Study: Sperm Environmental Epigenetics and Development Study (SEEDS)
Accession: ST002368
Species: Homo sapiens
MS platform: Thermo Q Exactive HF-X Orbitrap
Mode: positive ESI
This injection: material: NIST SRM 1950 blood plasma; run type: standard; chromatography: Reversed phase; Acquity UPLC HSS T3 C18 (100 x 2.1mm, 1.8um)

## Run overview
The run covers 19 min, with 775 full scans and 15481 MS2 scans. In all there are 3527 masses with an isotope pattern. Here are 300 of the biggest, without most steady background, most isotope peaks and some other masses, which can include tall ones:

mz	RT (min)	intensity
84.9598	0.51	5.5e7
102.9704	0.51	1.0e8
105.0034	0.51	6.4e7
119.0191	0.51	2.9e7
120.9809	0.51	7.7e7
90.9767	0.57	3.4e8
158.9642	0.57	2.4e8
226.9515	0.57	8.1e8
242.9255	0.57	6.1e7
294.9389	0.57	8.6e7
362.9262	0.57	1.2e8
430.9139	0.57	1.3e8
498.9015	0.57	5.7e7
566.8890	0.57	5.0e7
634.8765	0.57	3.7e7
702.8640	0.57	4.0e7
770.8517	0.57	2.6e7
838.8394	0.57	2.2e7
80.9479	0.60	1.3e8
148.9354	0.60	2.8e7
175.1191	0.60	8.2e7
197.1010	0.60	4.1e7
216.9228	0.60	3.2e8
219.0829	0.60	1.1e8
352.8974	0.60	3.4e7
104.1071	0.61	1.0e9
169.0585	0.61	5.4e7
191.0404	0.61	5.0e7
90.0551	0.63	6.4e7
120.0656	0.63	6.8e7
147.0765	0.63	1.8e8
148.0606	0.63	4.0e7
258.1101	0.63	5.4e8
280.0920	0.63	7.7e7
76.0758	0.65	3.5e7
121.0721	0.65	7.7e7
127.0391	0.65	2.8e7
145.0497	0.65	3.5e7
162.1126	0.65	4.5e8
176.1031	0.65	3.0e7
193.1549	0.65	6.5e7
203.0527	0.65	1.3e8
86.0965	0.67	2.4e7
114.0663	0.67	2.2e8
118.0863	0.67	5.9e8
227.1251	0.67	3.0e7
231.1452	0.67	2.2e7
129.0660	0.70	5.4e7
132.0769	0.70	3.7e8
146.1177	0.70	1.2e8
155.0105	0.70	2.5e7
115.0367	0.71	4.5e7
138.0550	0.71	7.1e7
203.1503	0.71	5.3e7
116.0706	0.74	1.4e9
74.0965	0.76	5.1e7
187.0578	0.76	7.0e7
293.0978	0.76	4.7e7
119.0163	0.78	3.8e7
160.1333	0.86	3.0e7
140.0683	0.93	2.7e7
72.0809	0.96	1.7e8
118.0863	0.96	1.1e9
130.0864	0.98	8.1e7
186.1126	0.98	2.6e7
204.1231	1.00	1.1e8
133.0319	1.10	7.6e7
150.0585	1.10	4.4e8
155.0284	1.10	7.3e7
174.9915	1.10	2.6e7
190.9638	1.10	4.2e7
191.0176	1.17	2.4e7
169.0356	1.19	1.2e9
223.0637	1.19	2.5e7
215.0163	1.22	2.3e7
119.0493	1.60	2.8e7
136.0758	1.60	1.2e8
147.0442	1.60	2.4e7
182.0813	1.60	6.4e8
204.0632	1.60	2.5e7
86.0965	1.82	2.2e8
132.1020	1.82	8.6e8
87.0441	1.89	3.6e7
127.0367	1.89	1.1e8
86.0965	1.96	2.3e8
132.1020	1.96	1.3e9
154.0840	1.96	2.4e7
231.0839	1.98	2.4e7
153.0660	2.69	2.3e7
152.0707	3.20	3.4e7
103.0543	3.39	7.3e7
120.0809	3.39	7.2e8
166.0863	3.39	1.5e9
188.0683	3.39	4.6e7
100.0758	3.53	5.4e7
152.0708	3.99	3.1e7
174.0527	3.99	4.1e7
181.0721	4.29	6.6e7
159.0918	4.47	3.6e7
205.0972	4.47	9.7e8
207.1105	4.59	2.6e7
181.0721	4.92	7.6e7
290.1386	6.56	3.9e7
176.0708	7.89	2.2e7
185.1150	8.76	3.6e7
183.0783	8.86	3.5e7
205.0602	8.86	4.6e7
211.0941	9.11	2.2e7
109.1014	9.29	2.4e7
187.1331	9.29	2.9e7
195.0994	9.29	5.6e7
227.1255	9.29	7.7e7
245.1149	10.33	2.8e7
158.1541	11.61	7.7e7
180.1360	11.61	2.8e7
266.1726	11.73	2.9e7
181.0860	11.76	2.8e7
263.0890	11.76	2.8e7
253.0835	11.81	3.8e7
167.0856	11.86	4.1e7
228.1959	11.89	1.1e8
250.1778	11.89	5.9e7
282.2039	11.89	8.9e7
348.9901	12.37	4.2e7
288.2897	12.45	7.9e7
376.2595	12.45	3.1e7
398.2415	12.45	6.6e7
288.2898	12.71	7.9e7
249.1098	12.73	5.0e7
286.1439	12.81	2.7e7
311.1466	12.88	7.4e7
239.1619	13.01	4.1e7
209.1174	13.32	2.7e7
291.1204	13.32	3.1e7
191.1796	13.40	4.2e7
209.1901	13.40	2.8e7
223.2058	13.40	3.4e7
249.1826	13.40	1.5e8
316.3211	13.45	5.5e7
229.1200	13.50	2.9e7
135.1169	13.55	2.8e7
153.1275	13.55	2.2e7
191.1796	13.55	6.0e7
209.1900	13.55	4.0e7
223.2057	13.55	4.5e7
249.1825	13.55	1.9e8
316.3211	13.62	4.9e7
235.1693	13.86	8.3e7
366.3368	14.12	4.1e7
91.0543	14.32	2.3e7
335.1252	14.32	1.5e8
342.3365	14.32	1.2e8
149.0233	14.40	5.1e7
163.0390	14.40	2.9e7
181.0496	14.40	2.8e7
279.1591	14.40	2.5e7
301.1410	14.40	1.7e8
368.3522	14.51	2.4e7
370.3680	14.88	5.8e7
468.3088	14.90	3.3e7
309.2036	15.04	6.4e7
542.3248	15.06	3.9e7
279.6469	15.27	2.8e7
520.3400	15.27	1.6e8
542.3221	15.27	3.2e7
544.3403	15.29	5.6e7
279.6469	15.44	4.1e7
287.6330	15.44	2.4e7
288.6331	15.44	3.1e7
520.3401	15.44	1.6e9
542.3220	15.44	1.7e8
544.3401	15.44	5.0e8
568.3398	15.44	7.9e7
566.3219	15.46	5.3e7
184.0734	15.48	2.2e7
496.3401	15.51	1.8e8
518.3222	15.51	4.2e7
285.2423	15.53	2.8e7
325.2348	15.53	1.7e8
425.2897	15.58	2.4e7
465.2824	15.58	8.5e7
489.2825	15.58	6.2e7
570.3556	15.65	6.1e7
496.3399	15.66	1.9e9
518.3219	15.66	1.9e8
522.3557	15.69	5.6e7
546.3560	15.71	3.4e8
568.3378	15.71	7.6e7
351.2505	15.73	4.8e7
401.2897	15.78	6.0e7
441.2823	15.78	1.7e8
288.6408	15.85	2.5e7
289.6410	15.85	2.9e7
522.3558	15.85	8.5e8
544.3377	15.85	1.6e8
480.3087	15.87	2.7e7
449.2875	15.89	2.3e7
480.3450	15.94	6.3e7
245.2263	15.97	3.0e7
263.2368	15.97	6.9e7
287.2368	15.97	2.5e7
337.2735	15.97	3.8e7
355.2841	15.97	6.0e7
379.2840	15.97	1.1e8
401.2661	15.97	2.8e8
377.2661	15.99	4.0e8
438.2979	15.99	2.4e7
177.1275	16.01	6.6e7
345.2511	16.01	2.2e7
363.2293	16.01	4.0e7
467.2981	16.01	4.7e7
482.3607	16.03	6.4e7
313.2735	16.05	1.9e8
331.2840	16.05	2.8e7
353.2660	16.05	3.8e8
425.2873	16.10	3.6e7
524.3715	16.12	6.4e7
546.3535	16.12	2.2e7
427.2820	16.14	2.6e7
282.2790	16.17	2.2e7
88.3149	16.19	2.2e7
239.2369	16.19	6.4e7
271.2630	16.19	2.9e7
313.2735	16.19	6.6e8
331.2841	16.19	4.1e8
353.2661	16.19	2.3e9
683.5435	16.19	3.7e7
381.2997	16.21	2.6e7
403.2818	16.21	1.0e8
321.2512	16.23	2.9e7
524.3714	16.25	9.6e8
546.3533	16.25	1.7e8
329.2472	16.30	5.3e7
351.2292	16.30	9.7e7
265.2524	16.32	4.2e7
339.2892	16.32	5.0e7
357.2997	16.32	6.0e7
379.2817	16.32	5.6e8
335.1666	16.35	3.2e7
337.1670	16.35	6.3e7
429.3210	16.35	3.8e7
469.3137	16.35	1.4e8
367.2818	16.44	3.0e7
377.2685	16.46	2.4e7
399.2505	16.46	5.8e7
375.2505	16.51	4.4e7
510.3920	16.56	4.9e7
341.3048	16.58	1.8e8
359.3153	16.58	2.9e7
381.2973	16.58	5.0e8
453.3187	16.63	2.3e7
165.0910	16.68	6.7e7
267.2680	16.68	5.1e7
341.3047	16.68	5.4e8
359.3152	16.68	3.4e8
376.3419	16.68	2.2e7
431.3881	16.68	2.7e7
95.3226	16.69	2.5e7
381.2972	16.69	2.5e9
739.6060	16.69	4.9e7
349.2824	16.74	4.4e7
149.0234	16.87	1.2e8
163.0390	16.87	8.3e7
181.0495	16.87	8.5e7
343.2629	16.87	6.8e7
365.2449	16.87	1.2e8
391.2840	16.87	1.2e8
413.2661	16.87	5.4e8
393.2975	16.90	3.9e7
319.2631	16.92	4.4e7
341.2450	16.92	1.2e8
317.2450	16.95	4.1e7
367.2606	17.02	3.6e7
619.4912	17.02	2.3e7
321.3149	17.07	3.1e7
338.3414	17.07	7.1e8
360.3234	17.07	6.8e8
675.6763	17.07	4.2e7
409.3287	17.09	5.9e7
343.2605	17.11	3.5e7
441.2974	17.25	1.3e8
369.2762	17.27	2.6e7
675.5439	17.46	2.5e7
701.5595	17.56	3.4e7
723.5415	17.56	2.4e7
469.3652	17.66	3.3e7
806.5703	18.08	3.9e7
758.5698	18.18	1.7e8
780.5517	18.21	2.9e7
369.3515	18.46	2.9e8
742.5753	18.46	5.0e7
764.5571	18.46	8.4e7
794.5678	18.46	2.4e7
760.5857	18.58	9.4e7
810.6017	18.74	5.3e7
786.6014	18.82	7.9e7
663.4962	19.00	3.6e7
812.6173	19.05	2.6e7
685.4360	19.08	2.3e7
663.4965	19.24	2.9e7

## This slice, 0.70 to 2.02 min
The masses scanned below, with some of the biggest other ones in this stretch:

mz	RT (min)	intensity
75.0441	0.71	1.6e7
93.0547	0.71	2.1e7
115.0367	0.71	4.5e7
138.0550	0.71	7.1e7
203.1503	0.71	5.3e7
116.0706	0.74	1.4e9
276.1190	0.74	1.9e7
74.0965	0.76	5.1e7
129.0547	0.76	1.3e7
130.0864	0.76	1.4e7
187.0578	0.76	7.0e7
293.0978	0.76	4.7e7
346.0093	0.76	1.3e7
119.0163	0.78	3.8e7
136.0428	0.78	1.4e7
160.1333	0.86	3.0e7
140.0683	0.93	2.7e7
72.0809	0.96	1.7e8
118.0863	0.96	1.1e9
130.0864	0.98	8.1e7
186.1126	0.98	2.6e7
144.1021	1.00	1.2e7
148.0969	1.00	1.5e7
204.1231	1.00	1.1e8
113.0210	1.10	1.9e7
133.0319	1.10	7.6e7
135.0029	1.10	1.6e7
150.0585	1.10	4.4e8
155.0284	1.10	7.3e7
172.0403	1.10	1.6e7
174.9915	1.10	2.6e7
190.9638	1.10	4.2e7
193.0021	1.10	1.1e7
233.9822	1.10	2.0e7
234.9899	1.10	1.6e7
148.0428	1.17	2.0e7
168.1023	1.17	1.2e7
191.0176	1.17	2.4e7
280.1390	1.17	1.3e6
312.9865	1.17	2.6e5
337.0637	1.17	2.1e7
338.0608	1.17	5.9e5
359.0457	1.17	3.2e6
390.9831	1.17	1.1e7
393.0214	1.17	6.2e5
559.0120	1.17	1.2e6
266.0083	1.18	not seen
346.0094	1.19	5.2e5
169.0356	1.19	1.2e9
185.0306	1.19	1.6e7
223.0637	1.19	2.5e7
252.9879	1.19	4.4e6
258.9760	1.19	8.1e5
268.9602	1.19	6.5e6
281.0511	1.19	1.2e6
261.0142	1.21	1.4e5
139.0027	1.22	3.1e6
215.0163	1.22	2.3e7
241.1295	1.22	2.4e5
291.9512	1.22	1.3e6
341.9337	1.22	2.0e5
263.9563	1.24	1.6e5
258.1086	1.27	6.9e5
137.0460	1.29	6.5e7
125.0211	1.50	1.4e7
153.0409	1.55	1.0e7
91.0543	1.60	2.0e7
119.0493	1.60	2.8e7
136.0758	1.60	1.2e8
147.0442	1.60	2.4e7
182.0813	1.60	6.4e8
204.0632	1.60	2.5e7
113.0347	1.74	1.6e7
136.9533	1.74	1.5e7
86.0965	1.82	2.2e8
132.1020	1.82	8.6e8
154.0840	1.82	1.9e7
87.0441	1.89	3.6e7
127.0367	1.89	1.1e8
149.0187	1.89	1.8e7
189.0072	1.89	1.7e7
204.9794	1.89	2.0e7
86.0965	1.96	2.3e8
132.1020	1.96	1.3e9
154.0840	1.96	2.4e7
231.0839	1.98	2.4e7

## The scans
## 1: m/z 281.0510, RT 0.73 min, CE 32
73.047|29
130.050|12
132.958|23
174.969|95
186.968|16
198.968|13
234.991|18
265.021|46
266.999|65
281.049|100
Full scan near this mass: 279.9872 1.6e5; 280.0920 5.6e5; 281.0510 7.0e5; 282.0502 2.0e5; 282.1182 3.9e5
Likely siloxane background ion.

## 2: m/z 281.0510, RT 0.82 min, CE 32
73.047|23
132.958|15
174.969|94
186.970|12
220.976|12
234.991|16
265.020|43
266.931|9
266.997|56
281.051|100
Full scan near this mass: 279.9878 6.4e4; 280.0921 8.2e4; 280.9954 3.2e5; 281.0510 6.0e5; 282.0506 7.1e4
Likely siloxane background ion.

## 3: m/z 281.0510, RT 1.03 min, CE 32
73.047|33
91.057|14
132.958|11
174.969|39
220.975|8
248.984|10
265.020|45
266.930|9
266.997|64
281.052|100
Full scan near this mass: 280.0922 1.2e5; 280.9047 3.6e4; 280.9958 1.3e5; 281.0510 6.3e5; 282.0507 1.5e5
Likely siloxane background ion.

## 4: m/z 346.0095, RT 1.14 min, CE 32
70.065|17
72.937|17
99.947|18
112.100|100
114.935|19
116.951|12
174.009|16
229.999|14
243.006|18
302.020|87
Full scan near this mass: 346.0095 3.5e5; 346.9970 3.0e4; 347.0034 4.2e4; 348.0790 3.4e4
Reads as iron adduct ion (FeC10H14N2O8+).

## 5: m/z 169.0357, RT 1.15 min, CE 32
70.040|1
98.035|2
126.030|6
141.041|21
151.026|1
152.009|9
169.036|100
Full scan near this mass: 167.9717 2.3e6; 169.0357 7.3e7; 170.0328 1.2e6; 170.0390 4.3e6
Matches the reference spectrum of Uric acid. Formula C5H4N4O3, ion [M+H]+, structure O=c1[nH]c2[nH]c(=O)[nH]c(=O)c2[nH]1. Class: Imidazopyrimidines.
Annotated peaks:
- 169.036: precursor
- 151.026: C5H3N4O2+ (loss of H2O)
- 141.041: C4H5N4O2+ (loss of CO)
- 126.030: C4H4N3O2+ (loss of HNCO)
- 98.035: C3H4N3O+ (loss of C2HNO2)

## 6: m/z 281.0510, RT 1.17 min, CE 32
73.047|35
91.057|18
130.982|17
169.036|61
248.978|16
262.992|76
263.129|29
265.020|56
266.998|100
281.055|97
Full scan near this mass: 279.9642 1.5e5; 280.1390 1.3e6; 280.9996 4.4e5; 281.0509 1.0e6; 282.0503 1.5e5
Likely siloxane background ion. A better scan would help confirm this.

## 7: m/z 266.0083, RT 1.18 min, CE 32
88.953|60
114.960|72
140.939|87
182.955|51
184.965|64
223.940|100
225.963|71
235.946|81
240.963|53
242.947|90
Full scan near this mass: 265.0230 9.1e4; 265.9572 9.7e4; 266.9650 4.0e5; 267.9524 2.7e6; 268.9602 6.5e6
Likely inorganic or metal-containing ion.

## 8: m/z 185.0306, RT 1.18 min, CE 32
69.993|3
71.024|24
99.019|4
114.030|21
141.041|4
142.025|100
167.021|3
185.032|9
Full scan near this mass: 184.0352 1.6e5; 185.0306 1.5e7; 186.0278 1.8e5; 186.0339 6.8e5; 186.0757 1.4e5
Ion C5H5N4O4+, likely [M+H]+ of C5H4N4O4; structure open. Likely class: Imidazopyrimidines.
Candidates for C5H4N4O4 [M+H]+, with the chance of each:
- 0.36 5-Hydroxyisourate, O=C1N=C(O)C2(O)NC(O)=NC2=N1
- 0.22 1,3,6,8-Tetraazaspiro[4.4]nonane-2,4,7,9-tetrone, O=C1NC(=O)C2(N1)NC(=O)NC2=O
- 0.10 4-hydroxy-3,9-dihydropurine-2,6,8-trione, O=C1N=C2C(=O)NC(=O)NC2(O)N1
- 0.07 O=C1NC(=O)C23NC(=O)NC2(N1)O3
- 0.07 8,8-dihydroxy-3H-purine-2,6-dione, O=c1[nH]c(=O)c2c([nH]1)=NC(O)(O)N=2
- 0.18 none of these
Annotated peaks:
- 185.032: precursor
- 142.025: C4H4N3O3+ (loss of HNCO)
- 114.030: C3H4N3O2+ (loss of C2HNO2)
- 99.019: C3H3N2O2+ (loss of C2H2N2O2)
- 71.024: C2H3N2O+

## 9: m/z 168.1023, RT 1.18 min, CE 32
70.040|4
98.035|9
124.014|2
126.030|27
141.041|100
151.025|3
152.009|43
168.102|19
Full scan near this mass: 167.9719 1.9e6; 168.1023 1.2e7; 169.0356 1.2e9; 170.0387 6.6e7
Ion formula probably C9H14NO2+. Possibly formed in the source. Some main peaks are unassigned, so the spectrum may be mixed.

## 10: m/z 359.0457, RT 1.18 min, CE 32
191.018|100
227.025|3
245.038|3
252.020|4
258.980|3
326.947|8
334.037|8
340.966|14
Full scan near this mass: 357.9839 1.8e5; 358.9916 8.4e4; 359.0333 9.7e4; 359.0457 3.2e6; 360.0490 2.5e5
Elutes with scan 5, and the two masses fit one molecule, C5H4N4O3, as [M+H]+ there and [2M+Na]+ here. The ion is then C10H8N8NaO6+.
Annotated peaks:
- 191.018: C5H4N4NaO3+

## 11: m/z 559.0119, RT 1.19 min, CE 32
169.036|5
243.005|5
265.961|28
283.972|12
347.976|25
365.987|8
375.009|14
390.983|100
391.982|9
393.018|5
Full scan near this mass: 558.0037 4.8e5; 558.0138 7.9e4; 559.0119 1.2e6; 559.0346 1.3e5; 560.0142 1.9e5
Likely inorganic or metal-containing ion.

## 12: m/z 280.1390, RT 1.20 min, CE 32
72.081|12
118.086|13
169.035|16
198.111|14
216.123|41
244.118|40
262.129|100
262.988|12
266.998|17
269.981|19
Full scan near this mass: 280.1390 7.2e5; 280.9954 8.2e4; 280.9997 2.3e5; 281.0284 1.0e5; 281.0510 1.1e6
Tentatively CC(C)C(NC(C=O)C(O)C(O)C(O)CO)C(=O)O or a related isomer (C11H21NO7, [M+H]+). Likely class: Carboxylic acids and derivatives.
Candidates for C11H21NO7 [M+H]+, with the chance of each:
- 0.41 CC(C)C(NC(C=O)C(O)C(O)C(O)CO)C(=O)O
- 0.07 N-(1-deoxy-fructopyranos-1-yl)-valine betaine, CC(C)C(NCC1(O)OCC(O)C(O)C1O)C(=O)O
- 0.05 CC(C)C(N)C(=O)OCC1(O)OC(CO)C(O)C1O
- 0.47 none of these
Annotated peaks:
- 262.129: C11H20NO6+ (loss of H2O)
- 244.118: C11H18NO5+ (loss of 2 H2O)
- 216.123: C10H18NO4+ (loss of CH2O2 + H2O)
- 169.035: C4H9O7+
- 118.086: C5H12NO2+
- 72.081: C4H10N+

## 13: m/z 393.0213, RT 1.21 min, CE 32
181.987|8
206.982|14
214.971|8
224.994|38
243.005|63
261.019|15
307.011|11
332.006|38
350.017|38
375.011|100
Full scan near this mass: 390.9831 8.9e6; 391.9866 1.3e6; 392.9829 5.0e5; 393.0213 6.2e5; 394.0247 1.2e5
Precursor loses H2O to 375.011, HNCO to 350.017. Formula: undetermined. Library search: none.

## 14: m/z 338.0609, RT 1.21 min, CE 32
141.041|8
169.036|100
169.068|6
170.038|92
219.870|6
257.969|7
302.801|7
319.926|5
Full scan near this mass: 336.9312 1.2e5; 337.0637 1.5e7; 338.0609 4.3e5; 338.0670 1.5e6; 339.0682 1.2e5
Formula candidates: C14H13FN3O4S+ 0.36. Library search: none. The spectrum may be mixed.

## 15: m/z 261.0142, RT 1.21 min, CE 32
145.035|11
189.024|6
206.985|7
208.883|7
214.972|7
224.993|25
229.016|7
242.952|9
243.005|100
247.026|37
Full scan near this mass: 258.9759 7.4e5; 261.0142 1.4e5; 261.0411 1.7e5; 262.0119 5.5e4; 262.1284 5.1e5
Precursor loses H2O to 243.005. Formula: undetermined. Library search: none. The spectrum may be mixed.

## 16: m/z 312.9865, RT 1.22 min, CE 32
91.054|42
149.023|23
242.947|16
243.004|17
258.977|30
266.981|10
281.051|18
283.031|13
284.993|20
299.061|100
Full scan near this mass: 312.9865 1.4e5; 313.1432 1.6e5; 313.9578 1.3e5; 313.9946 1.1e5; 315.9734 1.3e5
Low-mass fragments fit 91.054 C7H7+. Often a marker: 91.054 (benzyl or tropylium); isomers are possible. Formula: undetermined. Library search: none. The spectrum may be mixed.

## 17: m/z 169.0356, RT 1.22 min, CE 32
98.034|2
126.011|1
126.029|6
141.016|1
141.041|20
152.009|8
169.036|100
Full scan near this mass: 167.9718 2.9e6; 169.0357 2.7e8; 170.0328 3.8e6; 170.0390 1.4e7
[M+H]+ of C5H4N4O3, probably Uric acid, O=c1[nH]c(=O)c2[nH]c(O)nc2[nH]1. Likely class: Imidazopyrimidines.
Candidates for C5H4N4O3 [M+H]+, with the chance of each:
- 0.89 Uric acid, O=c1[nH]c(=O)c2[nH]c(O)nc2[nH]1
- 0.04 2,4-dihydro-1H-pyrazolo[4,3-d]pyrimidine-3,5,7-trione, O=c1[nH]c(=O)c2[nH][nH]c(=O)c2[nH]1
- 0.07 none of these
Annotated peaks:
- 169.036: precursor
- 141.041: C4H5N4O2+ (loss of CO)
- 126.029: C4H4N3O2+ (loss of HNCO)
- 98.034: C3H4N3O+ (loss of C2HNO2)

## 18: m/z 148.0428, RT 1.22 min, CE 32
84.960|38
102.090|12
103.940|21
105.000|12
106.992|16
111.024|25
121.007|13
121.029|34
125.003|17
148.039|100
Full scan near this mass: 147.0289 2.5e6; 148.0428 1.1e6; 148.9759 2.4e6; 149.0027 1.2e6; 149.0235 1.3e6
Formula: undetermined. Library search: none. The spectrum may be mixed.

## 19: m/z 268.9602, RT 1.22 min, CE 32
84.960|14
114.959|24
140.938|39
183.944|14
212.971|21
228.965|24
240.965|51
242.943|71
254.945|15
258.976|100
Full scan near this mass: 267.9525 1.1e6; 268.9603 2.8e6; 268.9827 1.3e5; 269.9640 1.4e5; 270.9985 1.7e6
Likely inorganic or metal-containing ion.

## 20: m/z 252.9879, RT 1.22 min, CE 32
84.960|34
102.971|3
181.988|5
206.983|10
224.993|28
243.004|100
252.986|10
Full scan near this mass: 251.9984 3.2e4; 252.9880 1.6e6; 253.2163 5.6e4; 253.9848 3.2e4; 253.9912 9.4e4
Reads as calcium adduct ion (CaC6H5N4O5+).

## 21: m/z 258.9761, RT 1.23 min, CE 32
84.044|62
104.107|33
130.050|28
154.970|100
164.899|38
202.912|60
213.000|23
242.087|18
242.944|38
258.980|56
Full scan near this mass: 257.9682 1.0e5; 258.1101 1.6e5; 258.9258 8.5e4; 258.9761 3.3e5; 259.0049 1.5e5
Likely inorganic or metal-containing ion. The spectrum may be mixed.

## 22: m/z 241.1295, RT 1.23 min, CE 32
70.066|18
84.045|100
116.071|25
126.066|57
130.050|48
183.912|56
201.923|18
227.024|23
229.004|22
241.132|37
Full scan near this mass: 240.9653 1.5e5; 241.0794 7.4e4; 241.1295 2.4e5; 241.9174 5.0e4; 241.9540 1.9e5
Ion formula probably C10H17N4O3+. The spectrum may be mixed.
Annotated peaks:
- 241.132: precursor
- 130.050: C5H8NO3+
- 126.066: C5H8N3O+
- 116.071: C5H10NO2+
- 84.045: C4H6NO+
- 70.066: C4H8N+

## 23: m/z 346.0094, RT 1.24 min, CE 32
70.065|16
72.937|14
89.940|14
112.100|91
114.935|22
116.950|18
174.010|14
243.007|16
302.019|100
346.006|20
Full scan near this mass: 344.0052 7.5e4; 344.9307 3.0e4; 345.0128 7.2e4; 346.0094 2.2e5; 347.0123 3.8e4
Reads as iron adduct ion (FeC10H14N2O8+).

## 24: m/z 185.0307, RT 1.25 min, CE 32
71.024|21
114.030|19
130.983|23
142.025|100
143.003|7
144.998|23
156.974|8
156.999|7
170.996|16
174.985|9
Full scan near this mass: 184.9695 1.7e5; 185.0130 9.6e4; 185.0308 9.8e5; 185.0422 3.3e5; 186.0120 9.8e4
Ion C5H5N4O4+, likely [M+H]+ of C5H4N4O4; structure open. A better scan would help confirm this.
Candidates for C5H4N4O4 [M+H]+, with the chance of each:
- 0.17 1,3,6,8-Tetraazaspiro[4.4]nonane-2,4,7,9-tetrone, O=C1NC(=O)C2(N1)NC(=O)NC2=O
- 0.13 5-Hydroxyisourate, O=C1N=C(O)C2(O)NC(O)=NC2=N1
- 0.06 4-hydroxy-3,9-dihydropurine-2,6,8-trione, O=C1N=C2C(=O)NC(=O)NC2(O)N1
- 0.04 O=C1NC(=O)C23NC(=O)NC2(N1)O3
- 0.60 none of these
Annotated peaks:
- 142.025: C4H4N3O3+ (loss of HNCO)
- 114.030: C3H4N3O2+ (loss of C2HNO2)
- 71.024: C2H3N2O+

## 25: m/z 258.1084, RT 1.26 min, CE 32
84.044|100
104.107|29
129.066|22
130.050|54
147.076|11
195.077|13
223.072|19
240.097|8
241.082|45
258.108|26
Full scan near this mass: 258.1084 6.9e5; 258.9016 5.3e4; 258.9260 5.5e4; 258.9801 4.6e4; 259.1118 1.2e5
Ion formula C10H16N3O5+; adduct and structure open. Another ion of the same compound would help confirm this.
Annotated peaks:
- 258.108: precursor
- 241.082: C10H13N2O5+ (loss of NH3)
- 223.072: C10H11N2O4+ (loss of H2O + NH3)
- 195.077: C9H11N2O3+ (loss of CH5NO2)
- 147.076: C5H11N2O3+
- 130.050: C5H8NO3+
- 129.066: C5H9N2O2+
- 84.044: C4H6NO+

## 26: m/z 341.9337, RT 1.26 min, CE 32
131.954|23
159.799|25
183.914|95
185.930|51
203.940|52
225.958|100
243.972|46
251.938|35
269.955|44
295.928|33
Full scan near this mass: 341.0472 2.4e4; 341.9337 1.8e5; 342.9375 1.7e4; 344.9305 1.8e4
Likely inorganic or metal-containing ion.

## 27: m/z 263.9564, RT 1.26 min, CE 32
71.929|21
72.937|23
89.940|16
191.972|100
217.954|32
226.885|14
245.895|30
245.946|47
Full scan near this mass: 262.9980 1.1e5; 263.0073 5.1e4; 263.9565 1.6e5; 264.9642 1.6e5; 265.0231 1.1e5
Likely inorganic or metal-containing ion.

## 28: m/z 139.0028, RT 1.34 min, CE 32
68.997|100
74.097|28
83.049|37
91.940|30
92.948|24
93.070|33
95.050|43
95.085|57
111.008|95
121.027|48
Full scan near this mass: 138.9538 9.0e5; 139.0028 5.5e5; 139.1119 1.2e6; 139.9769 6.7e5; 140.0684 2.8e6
Ion formula probably C6H3O4+. The spectrum may be mixed.

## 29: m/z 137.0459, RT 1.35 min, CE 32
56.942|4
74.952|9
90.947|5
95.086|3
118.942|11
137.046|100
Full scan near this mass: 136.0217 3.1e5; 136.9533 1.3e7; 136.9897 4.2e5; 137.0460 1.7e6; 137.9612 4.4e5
Ion formula C5H5N4O+; adduct and structure open. A better scan would help confirm this. The spectrum may be mixed.

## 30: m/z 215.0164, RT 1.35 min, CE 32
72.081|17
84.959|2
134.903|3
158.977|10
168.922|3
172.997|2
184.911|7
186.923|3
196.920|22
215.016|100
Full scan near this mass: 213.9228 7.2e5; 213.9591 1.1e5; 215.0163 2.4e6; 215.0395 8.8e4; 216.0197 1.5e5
Likely inorganic or metal-containing ion.

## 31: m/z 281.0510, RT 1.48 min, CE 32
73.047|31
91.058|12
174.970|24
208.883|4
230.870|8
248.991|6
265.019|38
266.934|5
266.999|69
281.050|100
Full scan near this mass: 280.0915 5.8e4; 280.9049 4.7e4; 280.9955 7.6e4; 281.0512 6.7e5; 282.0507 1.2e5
Likely siloxane background ion.

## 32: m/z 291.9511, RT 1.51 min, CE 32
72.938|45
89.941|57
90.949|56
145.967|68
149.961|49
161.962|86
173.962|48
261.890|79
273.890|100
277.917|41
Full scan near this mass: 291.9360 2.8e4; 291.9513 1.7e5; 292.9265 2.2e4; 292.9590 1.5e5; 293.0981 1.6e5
Likely inorganic or metal-containing ion.

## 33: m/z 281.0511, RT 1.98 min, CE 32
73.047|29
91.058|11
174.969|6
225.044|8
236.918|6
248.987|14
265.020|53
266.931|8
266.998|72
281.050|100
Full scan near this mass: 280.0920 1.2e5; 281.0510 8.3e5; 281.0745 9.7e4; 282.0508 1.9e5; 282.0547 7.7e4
Likely siloxane background ion.

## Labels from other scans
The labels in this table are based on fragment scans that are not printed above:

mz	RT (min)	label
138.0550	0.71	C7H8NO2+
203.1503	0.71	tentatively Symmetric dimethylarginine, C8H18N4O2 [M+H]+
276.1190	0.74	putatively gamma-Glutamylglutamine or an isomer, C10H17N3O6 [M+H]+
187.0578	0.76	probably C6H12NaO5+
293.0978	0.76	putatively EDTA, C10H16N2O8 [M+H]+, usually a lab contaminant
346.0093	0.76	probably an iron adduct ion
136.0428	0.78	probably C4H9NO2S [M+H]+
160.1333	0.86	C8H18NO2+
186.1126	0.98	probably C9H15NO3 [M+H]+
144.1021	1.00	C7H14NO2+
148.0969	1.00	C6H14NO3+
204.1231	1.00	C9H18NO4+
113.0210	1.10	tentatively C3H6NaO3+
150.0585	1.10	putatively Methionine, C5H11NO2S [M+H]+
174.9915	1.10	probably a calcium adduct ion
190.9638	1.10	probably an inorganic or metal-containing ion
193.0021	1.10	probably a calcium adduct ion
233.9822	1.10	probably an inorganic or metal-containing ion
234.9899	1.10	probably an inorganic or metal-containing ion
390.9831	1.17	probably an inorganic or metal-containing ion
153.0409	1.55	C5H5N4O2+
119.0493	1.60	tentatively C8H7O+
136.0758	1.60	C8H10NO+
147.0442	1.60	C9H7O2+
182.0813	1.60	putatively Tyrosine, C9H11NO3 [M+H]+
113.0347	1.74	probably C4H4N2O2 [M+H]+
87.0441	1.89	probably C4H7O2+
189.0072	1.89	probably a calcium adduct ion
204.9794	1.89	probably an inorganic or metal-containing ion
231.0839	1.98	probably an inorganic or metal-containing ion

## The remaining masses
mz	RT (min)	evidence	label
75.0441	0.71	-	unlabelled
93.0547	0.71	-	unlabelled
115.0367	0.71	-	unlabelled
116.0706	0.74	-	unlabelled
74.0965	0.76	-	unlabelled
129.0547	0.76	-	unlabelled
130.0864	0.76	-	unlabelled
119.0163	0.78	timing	probably [M+H-NH3]+ of the molecule that gives 136.0428 (C4H9NO2S)
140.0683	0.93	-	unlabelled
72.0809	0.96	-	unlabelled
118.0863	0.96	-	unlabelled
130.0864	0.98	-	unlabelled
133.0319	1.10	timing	probably [M+H-NH3]+ of the molecule that gives 150.0585 (putatively Methionine)
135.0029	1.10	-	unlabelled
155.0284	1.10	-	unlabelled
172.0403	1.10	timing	probably [M+Na]+ of the molecule that gives 150.0585 (putatively Methionine)
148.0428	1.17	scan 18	unlabelled
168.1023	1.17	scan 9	tentatively C9H14NO2+ (the spectrum may be mixed)
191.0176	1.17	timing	probably [M+Na]+ of the molecule that gives 169.0356 (putatively Uric acid)
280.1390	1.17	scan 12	tentatively CC(C)C(NC(C=O)C(O)C(O)C(O)CO)C(=O)O or an isomer, C11H21NO7 [M+H]+
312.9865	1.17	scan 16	unlabelled
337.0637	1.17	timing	probably [2M+H]+ of the molecule that gives 169.0356 (putatively Uric acid)
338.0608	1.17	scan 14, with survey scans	probably an isotope peak of 337.0637
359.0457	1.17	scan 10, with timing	probably [2M+Na]+ of the molecule that gives 169.0356 (putatively Uric acid)
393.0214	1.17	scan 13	unlabelled
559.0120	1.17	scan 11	probably an inorganic or metal-containing ion
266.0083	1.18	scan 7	probably an inorganic or metal-containing ion (not in the survey scan, so doubtful)
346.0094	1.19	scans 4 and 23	probably an iron adduct ion
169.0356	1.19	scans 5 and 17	putatively Uric acid, C5H4N4O3 [M+H]+
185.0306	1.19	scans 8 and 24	probably C5H4N4O4 [M+H]+
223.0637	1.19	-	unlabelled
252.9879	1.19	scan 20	probably a calcium adduct ion
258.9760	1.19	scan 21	probably an inorganic or metal-containing ion
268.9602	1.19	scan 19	probably an inorganic or metal-containing ion
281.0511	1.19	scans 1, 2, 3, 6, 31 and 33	probably a siloxane background ion
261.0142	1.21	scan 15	unlabelled
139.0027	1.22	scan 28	tentatively C6H3O4+ (the spectrum may be mixed)
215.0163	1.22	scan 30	probably an inorganic or metal-containing ion
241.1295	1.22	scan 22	tentatively C10H17N4O3+ (the spectrum may be mixed)
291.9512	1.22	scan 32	probably an inorganic or metal-containing ion
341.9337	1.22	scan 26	probably an inorganic or metal-containing ion
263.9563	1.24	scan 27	probably an inorganic or metal-containing ion
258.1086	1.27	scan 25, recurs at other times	probably C10H16N3O5+ (perhaps background, or a peak's tail)
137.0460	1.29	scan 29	probably C5H5N4O+ (the spectrum may be mixed)
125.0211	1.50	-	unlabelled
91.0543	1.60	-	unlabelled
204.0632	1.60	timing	probably [M+Na]+ of the molecule that gives 182.0813 (putatively Tyrosine)
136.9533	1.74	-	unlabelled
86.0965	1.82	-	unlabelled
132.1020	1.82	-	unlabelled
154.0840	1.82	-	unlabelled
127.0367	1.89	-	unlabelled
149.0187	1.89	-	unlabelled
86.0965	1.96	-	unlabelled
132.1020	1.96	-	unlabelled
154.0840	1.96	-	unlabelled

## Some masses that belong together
- At 0.78 min, 2 masses probably come from one molecule, C4H9NO2S: 136.0428 [M+H]+ and 119.0163 [M+H-NH3]+.
- At 1.10 min, 3 masses probably come from one molecule, putatively Methionine (C5H11NO2S): 150.0585 [M+H]+, 172.0403 [M+Na]+ and 133.0319 [M+H-NH3]+.
- At 1.19 min, 4 masses probably come from one molecule, putatively Uric acid (C5H4N4O3): 169.0356 [M+H]+, 191.0176 [M+Na]+, 337.0637 [2M+H]+ and 359.0457 [2M+Na]+.
- At 1.60 min, 2 masses probably come from one molecule, putatively Tyrosine (C9H11NO3): 182.0813 [M+H]+ and 204.0632 [M+Na]+.